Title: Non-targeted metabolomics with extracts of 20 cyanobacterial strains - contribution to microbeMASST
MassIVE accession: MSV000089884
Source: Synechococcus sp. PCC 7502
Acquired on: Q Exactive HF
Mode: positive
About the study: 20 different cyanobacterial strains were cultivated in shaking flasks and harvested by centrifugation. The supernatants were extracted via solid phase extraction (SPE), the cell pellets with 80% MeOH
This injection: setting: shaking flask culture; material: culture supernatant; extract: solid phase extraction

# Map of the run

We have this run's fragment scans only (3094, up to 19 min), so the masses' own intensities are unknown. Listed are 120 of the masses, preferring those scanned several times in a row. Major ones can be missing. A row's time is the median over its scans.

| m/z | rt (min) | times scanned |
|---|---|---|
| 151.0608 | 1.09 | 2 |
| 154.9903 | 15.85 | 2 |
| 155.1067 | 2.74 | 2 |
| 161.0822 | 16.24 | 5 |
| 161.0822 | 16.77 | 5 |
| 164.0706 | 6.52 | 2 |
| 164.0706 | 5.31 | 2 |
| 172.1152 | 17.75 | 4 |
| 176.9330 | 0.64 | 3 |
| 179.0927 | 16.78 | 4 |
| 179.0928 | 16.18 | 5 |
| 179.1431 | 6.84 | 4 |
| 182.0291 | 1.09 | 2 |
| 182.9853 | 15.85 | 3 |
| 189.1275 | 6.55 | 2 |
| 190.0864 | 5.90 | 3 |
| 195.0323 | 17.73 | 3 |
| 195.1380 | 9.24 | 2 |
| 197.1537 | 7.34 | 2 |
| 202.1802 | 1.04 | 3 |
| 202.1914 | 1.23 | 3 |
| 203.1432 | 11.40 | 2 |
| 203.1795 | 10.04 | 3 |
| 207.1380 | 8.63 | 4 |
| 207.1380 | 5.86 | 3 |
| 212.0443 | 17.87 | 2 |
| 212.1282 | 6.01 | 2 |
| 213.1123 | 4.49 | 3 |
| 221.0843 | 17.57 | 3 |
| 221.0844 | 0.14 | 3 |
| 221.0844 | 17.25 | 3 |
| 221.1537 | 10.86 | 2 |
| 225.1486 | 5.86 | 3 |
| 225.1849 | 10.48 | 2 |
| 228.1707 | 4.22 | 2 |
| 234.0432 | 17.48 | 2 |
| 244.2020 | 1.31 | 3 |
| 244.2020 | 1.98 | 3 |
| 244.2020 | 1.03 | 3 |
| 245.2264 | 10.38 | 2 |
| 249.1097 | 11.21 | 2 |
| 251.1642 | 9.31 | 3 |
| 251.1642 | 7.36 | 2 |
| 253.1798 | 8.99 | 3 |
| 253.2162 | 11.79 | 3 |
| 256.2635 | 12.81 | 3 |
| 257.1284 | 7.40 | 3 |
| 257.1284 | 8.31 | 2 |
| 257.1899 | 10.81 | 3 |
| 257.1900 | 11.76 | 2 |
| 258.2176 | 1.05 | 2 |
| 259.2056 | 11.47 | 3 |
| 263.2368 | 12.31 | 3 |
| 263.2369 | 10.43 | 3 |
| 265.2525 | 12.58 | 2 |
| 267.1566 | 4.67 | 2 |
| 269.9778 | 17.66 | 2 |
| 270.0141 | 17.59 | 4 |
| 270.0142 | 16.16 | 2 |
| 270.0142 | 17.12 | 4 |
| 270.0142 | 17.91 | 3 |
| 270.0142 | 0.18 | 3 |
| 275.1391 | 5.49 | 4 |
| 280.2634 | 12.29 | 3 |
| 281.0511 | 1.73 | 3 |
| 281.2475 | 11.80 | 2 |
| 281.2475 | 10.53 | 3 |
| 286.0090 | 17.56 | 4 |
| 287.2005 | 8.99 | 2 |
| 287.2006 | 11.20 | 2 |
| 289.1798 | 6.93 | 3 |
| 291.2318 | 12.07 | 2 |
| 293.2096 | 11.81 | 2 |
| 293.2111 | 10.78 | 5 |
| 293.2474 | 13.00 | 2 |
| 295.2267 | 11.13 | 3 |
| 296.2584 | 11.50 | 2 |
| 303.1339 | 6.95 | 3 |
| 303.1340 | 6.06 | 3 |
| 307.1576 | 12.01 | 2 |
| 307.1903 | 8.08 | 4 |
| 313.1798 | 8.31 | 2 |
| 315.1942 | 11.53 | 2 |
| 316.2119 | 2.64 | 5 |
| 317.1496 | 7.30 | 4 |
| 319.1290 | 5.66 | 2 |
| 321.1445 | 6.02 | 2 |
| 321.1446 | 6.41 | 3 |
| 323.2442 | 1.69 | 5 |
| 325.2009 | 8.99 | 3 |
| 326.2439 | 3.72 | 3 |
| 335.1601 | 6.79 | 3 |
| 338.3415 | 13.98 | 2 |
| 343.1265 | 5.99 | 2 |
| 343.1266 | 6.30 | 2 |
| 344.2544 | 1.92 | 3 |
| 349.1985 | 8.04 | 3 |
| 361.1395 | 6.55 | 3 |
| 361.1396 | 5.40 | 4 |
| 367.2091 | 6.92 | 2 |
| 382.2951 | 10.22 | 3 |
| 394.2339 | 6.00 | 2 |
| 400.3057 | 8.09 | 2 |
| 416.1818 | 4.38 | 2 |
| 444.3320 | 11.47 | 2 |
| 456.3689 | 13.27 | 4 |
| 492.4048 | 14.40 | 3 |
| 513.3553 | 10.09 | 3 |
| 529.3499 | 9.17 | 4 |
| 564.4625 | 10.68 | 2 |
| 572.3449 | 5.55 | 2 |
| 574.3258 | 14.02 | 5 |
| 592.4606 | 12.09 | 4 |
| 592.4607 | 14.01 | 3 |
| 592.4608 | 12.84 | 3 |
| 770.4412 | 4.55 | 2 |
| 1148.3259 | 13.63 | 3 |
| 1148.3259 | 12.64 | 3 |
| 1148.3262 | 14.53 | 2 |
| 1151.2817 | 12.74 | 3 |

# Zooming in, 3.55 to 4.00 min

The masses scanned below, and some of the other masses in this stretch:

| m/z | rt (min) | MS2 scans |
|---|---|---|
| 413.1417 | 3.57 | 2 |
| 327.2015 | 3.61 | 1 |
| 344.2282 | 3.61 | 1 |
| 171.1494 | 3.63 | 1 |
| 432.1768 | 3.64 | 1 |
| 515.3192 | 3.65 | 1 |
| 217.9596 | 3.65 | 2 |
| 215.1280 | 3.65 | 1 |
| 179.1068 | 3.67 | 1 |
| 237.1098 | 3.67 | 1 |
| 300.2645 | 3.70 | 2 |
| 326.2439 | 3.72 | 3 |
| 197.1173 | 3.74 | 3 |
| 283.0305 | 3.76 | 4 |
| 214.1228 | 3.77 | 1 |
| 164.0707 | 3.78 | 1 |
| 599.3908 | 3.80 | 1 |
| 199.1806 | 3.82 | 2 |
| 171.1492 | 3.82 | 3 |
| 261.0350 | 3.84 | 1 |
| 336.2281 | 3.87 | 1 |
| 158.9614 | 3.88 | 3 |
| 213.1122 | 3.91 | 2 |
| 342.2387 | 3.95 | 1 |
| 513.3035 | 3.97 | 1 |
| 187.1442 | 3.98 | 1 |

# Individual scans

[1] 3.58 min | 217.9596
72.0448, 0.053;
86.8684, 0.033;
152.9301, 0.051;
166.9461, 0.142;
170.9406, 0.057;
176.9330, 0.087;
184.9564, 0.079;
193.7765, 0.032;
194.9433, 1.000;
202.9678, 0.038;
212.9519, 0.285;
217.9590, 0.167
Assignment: Likely inorganic or metal-containing ion. (p = 0.80)

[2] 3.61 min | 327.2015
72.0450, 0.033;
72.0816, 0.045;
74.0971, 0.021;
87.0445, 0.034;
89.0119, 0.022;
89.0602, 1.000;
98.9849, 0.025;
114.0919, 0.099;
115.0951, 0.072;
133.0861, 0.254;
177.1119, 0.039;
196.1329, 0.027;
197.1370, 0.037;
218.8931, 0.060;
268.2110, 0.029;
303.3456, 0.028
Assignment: heptaethylene glycol, OCCOCCOCCOCCOCCOCCOCCO; C14H30O8, [M+H]+. No standard was run. (p = 0.92). Likely class: Organooxygen compounds. This scan alone may not settle the call.
Structure candidates for C14H30O8 [M+H]+, most likely first: heptaethylene glycol, OCCOCCOCCOCCOCCOCCOCCO, p=0.92; something else, p=0.08
Peak assignments: m/z 89.0602 C4H9O2+ from *CCOCCO; m/z 133.0861 C6H13O3+ from *CCOCCOCCO

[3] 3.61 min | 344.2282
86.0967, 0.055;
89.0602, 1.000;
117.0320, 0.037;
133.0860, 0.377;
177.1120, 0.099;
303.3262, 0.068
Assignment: Appears at about the same time as scan 2, and the two masses fit one molecule, C14H30O8, as [M+H]+ there and [M+NH4]+ here. heptaethylene glycol, OCCOCCOCCOCCOCCOCCOCCO; C14H30O8, [M+NH4]+. No standard was run. (p = 0.93).
Structure candidates for C14H30O8 [M+NH4]+, most likely first: heptaethylene glycol, OCCOCCOCCOCCOCCOCCOCCO, p=0.93; something else, p=0.07
Peak assignments: m/z 89.0602 C4H9O2+ from *CCOCCO; m/z 133.0860 C6H13O3+ from *CCOCCOCCO; m/z 177.1120 C8H17O4+ from *CCOCCOCCOCCO

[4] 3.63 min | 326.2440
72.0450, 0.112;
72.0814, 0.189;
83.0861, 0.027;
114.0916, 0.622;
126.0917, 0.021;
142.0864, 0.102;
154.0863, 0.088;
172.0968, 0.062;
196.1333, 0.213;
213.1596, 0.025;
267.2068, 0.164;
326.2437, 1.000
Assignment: C17H32N3O3+; most likely C17H31N3O3 as [M+H]+. No structure assigned. (p = 0.97).
Peak assignments: m/z 72.0450 C3H6NO+; m/z 72.0814 C4H10N+; m/z 83.0861 C6H11+; m/z 114.0916 C6H12NO+; m/z 142.0864 C7H12NO2+; m/z 154.0863 C8H12NO2+; m/z 172.0968 C8H14NO3+; m/z 196.1333 C11H18NO2+; m/z 213.1596 C11H21N2O2+; m/z 267.2068 C15H27N2O2+ (loss of C2H5NO); m/z 326.2437 C17H32N3O3+ precursor

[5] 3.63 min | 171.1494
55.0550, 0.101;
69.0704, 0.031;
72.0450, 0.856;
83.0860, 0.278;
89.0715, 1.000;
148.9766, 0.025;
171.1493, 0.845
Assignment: C9H19N2O+; most likely C9H18N2O as [M+H]+. No structure assigned. (p = 0.90).
Structure candidates for C9H18N2O [M+H]+, most likely first: 3-Cyclohexyl-1,1-dimethylurea, CN(C)C(=O)NC1CCCCC1, p=0.28; something else, p=0.72
Peak assignments: m/z 55.0550 C4H7+; m/z 72.0450 C3H6NO+ (loss of C6H13N); m/z 83.0860 C6H11+ (loss of C3H8N2O); m/z 89.0715 C3H9N2O+ (loss of C6H10); m/z 171.1493 C9H19N2O+ precursor

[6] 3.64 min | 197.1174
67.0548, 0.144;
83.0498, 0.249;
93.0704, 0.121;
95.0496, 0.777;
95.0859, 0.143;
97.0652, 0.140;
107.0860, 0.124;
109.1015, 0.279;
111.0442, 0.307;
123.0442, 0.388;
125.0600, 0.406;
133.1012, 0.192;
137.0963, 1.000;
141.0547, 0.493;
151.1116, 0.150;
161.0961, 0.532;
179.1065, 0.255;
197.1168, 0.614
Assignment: Ion formula C11H17O3+; adduct and structure open. (p = 1.00).
Peak assignments: m/z 67.0548 C5H7+; m/z 83.0498 C5H7O+; m/z 93.0704 C7H9+; m/z 95.0496 C6H7O+; m/z 95.0859 C7H11+; m/z 97.0652 C6H9O+; m/z 107.0860 C8H11+ (loss of C3H6O3); m/z 109.1015 C8H13+ (loss of C3H4O3); m/z 111.0442 C6H7O2+ (loss of C5H10O); m/z 123.0442 C7H7O2+ (loss of C4H10O); m/z 125.0600 C7H9O2+ (loss of C4H8O); m/z 133.1012 C10H13+ (loss of CH2O2 + H2O); m/z 137.0963 C9H13O+ (loss of C2H4O2); m/z 141.0547 C7H9O3+ (loss of C4H8); m/z 151.1116 C10H15O+ (loss of CH2O2); m/z 161.0961 C11H13O+ (loss of 2 H2O); m/z 179.1065 C11H15O2+ (loss of H2O); m/z 197.1168 C11H17O3+ precursor

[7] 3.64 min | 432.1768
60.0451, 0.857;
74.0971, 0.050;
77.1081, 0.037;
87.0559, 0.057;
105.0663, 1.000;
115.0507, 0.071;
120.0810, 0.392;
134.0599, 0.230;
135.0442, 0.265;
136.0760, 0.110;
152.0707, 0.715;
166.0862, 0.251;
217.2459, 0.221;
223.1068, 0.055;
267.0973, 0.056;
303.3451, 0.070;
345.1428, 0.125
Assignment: Low-mass fragments fit 152.0707 C8H10NO2+, 136.0760 C8H10NO+, 120.0810 C8H10N+, 115.0507 C4H7N2O2+, 105.0663 C3H9N2O2+, 87.0559 C3H7N2O+. Possible markers: 120.0810 (phenylalanine immonium). No confident formula. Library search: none.

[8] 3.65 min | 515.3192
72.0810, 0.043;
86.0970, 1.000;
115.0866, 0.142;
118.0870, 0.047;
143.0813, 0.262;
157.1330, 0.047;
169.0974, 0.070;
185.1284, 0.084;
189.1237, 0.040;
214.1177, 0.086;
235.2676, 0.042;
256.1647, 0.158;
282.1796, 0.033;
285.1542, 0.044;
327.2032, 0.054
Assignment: Low-mass fragments fit 169.0974 C8H13N2O2+, 115.0866 C5H11N2O+, 86.0970 C5H12N+. Possible markers: 86.0970 (leucine or isoleucine immonium). No confident formula. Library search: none.

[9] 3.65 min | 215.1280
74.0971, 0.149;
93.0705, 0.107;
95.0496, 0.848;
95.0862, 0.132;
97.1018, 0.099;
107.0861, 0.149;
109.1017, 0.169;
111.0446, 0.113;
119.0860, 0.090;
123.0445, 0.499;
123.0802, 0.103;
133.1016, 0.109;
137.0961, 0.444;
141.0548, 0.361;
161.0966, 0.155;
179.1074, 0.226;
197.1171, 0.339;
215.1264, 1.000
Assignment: Precursor loses H2O to 197.1171, 2 H2O to 179.1074, 3 H2O to 161.0966. Low-mass fragments fit 141.0548 C7H9O3+, 137.0961 C9H13O+, 111.0446 C6H7O2+, 109.1017 C8H13+, 107.0861 C8H11+, 97.1018 C7H13+, 95.0862 C7H11+, 95.0496 C6H7O+, 93.0705 C7H9+, 74.0971 C4H12N+. No confident formula. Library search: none.

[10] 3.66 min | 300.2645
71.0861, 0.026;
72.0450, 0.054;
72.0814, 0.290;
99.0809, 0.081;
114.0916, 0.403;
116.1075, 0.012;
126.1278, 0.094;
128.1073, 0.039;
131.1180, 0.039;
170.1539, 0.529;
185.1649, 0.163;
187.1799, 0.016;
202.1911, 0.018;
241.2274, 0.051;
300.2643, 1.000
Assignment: C16H34N3O2+; most likely C16H33N3O2 as [M+H]+. No structure assigned. (p = 0.73).
Peak assignments: m/z 71.0861 C5H11+; m/z 72.0450 C3H6NO+; m/z 72.0814 C4H10N+; m/z 99.0809 C6H11O+; m/z 114.0916 C6H12NO+; m/z 126.1278 C8H16N+; m/z 128.1073 C7H14NO+; m/z 131.1180 C6H15N2O+; m/z 170.1539 C10H20NO+; m/z 185.1649 C10H21N2O+; m/z 241.2274 C14H29N2O+ (loss of C2H5NO); m/z 300.2643 C16H34N3O2+ precursor

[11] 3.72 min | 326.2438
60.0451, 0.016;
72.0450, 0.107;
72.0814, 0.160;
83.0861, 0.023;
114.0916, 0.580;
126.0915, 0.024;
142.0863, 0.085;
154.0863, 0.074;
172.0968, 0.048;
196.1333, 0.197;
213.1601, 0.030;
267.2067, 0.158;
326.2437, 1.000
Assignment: C17H32N3O3+; most likely C17H31N3O3 as [M+H]+. No structure assigned. (p = 0.97).
Peak assignments: m/z 72.0450 C3H6NO+; m/z 72.0814 C4H10N+; m/z 114.0916 C6H12NO+; m/z 126.0915 C7H12NO+; m/z 142.0863 C7H12NO2+; m/z 154.0863 C8H12NO2+; m/z 172.0968 C8H14NO3+; m/z 196.1333 C11H18NO2+; m/z 213.1601 C11H21N2O2+; m/z 267.2067 C15H27N2O2+ (loss of C2H5NO); m/z 326.2437 C17H32N3O3+ precursor

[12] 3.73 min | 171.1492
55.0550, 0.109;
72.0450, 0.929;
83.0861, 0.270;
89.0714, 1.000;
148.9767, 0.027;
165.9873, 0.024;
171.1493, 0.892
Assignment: C9H19N2O+; most likely C9H18N2O as [M+H]+. No structure assigned. (p = 0.90).
Structure candidates for C9H18N2O [M+H]+, most likely first: 3-Cyclohexyl-1,1-dimethylurea, CN(C)C(=O)NC1CCCCC1, p=0.28; something else, p=0.72
Peak assignments: m/z 55.0550 C4H7+; m/z 72.0450 C3H6NO+ (loss of C6H13N); m/z 83.0861 C6H11+ (loss of C3H8N2O); m/z 89.0714 C3H9N2O+ (loss of C6H10); m/z 171.1493 C9H19N2O+ precursor

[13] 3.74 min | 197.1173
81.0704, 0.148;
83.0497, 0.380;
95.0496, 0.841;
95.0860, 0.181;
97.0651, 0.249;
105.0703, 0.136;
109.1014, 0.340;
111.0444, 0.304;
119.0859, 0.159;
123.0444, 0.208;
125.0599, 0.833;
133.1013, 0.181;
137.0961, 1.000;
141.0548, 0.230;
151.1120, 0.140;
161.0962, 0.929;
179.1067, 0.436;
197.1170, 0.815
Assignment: Ion formula C11H17O3+; adduct and structure open. (p = 1.00).
Peak assignments: m/z 81.0704 C6H9+; m/z 83.0497 C5H7O+; m/z 95.0496 C6H7O+; m/z 95.0860 C7H11+; m/z 97.0651 C6H9O+; m/z 105.0703 C8H9+ (loss of C3H8O3); m/z 109.1014 C8H13+ (loss of C3H4O3); m/z 111.0444 C6H7O2+ (loss of C5H10O); m/z 119.0859 C9H11+ (loss of C2H6O3); m/z 123.0444 C7H7O2+ (loss of C4H10O); m/z 125.0599 C7H9O2+ (loss of C4H8O); m/z 133.1013 C10H13+ (loss of CH2O2 + H2O); m/z 137.0961 C9H13O+ (loss of C2H4O2); m/z 141.0548 C7H9O3+ (loss of C4H8); m/z 151.1120 C10H15O+ (loss of CH2O2); m/z 161.0962 C11H13O+ (loss of 2 H2O); m/z 179.1067 C11H15O2+ (loss of H2O); m/z 197.1170 C11H17O3+ precursor

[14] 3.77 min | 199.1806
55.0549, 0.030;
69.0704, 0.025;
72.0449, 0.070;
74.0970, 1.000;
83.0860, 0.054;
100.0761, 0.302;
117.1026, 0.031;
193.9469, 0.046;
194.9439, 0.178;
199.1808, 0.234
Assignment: C11H23N2O+; most likely C11H22N2O as [M+H]+. No structure assigned. (p = 0.95).
Structure candidates for C11H22N2O [M+H]+, most likely first: 3-cyclohexyl-1,1-diethylurea, CCN(CC)C(=O)NC1CCCCC1, p=0.20; something else, p=0.80
Peak assignments: m/z 72.0449 C3H6NO+; m/z 74.0970 C4H12N+; m/z 83.0860 C6H11+; m/z 100.0761 C5H10NO+ (loss of C6H13N); m/z 199.1808 C11H23N2O+ precursor

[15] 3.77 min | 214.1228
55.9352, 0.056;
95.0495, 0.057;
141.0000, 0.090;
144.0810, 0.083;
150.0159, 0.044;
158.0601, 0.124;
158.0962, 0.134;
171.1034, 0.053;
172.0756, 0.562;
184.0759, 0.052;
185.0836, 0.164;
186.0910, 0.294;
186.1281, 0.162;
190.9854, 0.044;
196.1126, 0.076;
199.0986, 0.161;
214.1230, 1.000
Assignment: Ion formula C14H16NO+; adduct and structure open. (p = 0.99).
Peak assignments: m/z 95.0495 C6H7O+; m/z 144.0810 C10H10N+ (loss of C4H6O); m/z 158.0601 C10H8NO+ (loss of C4H8); m/z 158.0962 C11H12N+ (loss of C3H4O); m/z 172.0756 C11H10NO+ (loss of C3H6); m/z 184.0759 C12H10NO+ (loss of C2H6); m/z 185.0836 C12H11NO+•; m/z 186.0910 C12H12NO+ (loss of C2H4); m/z 186.1281 C13H16N+ (loss of CO); m/z 196.1126 C14H14N+ (loss of H2O); m/z 214.1230 C14H16NO+ precursor

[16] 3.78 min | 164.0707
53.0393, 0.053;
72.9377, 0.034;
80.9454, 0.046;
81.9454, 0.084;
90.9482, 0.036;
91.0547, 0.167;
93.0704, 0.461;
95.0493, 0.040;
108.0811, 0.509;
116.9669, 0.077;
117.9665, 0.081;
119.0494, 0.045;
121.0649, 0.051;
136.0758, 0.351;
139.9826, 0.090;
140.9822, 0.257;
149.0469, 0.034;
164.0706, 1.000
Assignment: Ion formula C9H10NO2+; adduct and structure open. (p = 1.00).
Peak assignments: m/z 53.0393 C4H5+; m/z 91.0547 C7H7+ (loss of C2H3NO2); m/z 93.0704 C7H9+ (loss of C2HNO2); m/z 95.0493 C6H7O+ (loss of C3H3NO); m/z 108.0811 C7H10N+ (loss of C2O2); m/z 119.0494 C8H7O+ (loss of CH3NO); m/z 121.0649 C8H9O+ (loss of HNCO); m/z 136.0758 C8H10NO+ (loss of CO); m/z 164.0706 C9H10NO2+ precursor

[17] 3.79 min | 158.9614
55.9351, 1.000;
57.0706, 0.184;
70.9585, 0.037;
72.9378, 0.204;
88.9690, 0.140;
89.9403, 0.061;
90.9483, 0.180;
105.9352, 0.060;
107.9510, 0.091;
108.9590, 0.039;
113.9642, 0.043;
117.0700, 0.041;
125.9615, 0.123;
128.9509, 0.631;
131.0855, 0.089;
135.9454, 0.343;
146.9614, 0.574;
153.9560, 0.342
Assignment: Likely salt cluster ion. (p = 0.80)

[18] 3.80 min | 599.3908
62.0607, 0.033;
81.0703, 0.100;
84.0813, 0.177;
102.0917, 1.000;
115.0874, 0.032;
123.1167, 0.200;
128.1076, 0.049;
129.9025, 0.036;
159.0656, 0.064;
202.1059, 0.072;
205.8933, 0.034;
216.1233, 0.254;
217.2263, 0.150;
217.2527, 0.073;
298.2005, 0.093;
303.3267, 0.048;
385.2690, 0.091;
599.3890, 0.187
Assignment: Low-mass fragments fit 159.0656 C7H11O4+, 102.0917 C5H12NO+, 84.0813 C5H10N+, 81.0703 C6H9+. Possible markers: 84.0813 (lysine or pipecolate immonium). No confident formula. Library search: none.

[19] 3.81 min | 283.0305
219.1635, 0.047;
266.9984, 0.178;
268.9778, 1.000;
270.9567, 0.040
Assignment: Likely inorganic or metal-containing ion. (p = 0.80)

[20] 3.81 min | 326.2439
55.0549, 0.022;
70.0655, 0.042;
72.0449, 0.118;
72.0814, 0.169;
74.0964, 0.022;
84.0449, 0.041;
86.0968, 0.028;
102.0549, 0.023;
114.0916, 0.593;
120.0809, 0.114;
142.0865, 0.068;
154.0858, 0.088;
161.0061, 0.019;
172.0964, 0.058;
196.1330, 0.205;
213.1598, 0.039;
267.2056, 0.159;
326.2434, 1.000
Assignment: C17H32N3O3+; most likely C17H31N3O3 as [M+H]+. No structure assigned. (p = 0.96).
Peak assignments: m/z 70.0655 C4H8N+; m/z 72.0449 C3H6NO+; m/z 72.0814 C4H10N+; m/z 84.0449 C4H6NO+; m/z 86.0968 C5H12N+; m/z 114.0916 C6H12NO+; m/z 120.0809 C8H10N+; m/z 142.0865 C7H12NO2+; m/z 154.0858 C8H12NO2+; m/z 172.0964 C8H14NO3+; m/z 196.1330 C11H18NO2+; m/z 213.1598 C11H21N2O2+; m/z 326.2434 C17H32N3O3+ precursor

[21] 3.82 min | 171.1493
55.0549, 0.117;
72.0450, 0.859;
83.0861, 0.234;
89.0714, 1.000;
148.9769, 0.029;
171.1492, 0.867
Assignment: C9H19N2O+; most likely C9H18N2O as [M+H]+. No structure assigned. (p = 0.91).
Structure candidates for C9H18N2O [M+H]+, most likely first: 3-Cyclohexyl-1,1-dimethylurea, CN(C)C(=O)NC1CCCCC1, p=0.28; something else, p=0.72
Peak assignments: m/z 55.0549 C4H7+; m/z 72.0450 C3H6NO+ (loss of C6H13N); m/z 83.0861 C6H11+ (loss of C3H8N2O); m/z 89.0714 C3H9N2O+ (loss of C6H10); m/z 171.1492 C9H19N2O+ precursor

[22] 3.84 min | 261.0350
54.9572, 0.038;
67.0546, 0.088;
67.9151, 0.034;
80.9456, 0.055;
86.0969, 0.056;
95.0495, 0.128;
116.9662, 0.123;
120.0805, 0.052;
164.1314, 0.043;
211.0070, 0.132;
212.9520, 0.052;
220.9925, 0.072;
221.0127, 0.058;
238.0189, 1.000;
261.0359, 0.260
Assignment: Low-mass fragments fit 95.0495 C6H7O+. No confident formula. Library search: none.

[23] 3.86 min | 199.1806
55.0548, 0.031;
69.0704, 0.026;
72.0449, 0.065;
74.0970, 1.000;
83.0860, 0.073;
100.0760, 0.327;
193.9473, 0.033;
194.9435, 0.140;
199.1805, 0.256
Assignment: C11H23N2O+; most likely C11H22N2O as [M+H]+. No structure assigned. (p = 0.95).
Structure candidates for C11H22N2O [M+H]+, most likely first: 3-cyclohexyl-1,1-diethylurea, CCN(CC)C(=O)NC1CCCCC1, p=0.20; something else, p=0.80
Peak assignments: m/z 72.0449 C3H6NO+; m/z 74.0970 C4H12N+; m/z 83.0860 C6H11+; m/z 100.0760 C5H10NO+ (loss of C6H13N); m/z 199.1805 C11H23N2O+ precursor

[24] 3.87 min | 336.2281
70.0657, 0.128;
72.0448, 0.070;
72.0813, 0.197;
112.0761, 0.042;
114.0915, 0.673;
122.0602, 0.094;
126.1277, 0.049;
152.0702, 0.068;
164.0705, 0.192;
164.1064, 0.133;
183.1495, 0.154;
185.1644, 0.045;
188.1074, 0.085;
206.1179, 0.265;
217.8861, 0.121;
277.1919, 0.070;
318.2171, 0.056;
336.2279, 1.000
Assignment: C18H30N3O3+; most likely C18H29N3O3 as [M+H]+. No structure assigned. (p = 0.79).
Peak assignments: m/z 70.0657 C4H8N+; m/z 72.0448 C3H6NO+; m/z 72.0813 C4H10N+; m/z 112.0761 C6H10NO+; m/z 114.0915 C6H12NO+; m/z 122.0602 C7H8NO+; m/z 126.1277 C8H16N+; m/z 152.0702 C8H10NO2+; m/z 164.0705 C9H10NO2+; m/z 183.1495 C10H19N2O+; m/z 185.1644 C10H21N2O+; m/z 188.1074 C12H14NO+; m/z 206.1179 C12H16NO2+; m/z 277.1919 C16H25N2O2+ (loss of C2H5NO); m/z 336.2279 C18H30N3O3+ precursor

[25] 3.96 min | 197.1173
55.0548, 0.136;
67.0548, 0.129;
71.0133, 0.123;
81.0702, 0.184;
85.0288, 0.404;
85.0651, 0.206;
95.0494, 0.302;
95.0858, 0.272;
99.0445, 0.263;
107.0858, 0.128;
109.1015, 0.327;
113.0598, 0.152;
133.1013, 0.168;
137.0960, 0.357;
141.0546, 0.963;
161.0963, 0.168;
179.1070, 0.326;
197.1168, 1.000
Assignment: Ion formula C11H17O3+; adduct and structure open. (p = 0.99).
Peak assignments: m/z 55.0548 C4H7+; m/z 67.0548 C5H7+; m/z 71.0133 C3H3O2+; m/z 81.0702 C6H9+; m/z 85.0288 C4H5O2+; m/z 85.0651 C5H9O+; m/z 95.0494 C6H7O+; m/z 95.0858 C7H11+; m/z 99.0445 C5H7O2+ (loss of C6H10O); m/z 107.0858 C8H11+ (loss of C3H6O3); m/z 109.1015 C8H13+ (loss of C3H4O3); m/z 113.0598 C6H9O2+ (loss of C5H8O); m/z 133.1013 C10H13+ (loss of CH2O2 + H2O); m/z 137.0960 C9H13O+ (loss of C2H4O2); m/z 141.0546 C7H9O3+ (loss of C4H8); m/z 161.0963 C11H13O+ (loss of 2 H2O); m/z 179.1070 C11H15O2+ (loss of H2O); m/z 197.1168 C11H17O3+ precursor

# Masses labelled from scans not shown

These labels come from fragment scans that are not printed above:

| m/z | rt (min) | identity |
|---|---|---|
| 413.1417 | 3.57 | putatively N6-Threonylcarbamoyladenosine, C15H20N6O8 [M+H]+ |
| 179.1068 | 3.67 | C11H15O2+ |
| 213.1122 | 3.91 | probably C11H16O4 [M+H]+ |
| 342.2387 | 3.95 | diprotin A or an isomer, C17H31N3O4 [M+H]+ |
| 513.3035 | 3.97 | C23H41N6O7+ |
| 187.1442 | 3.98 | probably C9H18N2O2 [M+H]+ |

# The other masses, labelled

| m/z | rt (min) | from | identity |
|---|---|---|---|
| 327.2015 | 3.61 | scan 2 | likely heptaethylene glycol, C14H30O8 [M+H]+, usually a lab contaminant |
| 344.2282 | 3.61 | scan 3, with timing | probably [M+NH4]+ of the molecule that gives 327.2015 (likely heptaethylene glycol), usually a lab contaminant |
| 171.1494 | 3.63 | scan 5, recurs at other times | probably C9H18N2O [M+H]+ (perhaps background, or a peak's tail) |
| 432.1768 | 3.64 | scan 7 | unlabelled |
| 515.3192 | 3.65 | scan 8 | unlabelled |
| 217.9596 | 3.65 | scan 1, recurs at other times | probably an inorganic or metal-containing ion (perhaps background, or a peak's tail) |
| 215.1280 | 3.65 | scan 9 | unlabelled |
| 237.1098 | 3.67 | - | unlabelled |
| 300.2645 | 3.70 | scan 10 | probably C16H33N3O2 [M+H]+ |
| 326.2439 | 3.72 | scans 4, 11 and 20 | probably C17H31N3O3 [M+H]+ |
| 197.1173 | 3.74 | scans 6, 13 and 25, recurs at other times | C11H17O3+ (perhaps background, or a peak's tail) |
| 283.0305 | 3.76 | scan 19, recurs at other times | probably an inorganic or metal-containing ion (perhaps background, or a peak's tail) |
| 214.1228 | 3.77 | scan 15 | C14H16NO+ |
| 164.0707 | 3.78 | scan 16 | C9H10NO2+ |
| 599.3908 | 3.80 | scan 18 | unlabelled |
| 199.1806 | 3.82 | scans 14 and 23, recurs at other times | probably C11H22N2O [M+H]+ (perhaps background, or a peak's tail) |
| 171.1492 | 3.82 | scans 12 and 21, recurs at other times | probably C9H18N2O [M+H]+ (perhaps background, or a peak's tail) |
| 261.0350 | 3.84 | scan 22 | unlabelled |
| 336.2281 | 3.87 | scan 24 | probably C18H29N3O3 [M+H]+ |
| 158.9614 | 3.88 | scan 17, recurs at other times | probably a salt cluster ion (perhaps background, or a peak's tail) |

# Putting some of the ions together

- At 3.61 min, 2 masses probably come from one molecule, likely heptaethylene glycol (C14H30O8), usually a lab contaminant: 327.2015 [M+H]+ and 344.2282 [M+NH4]+.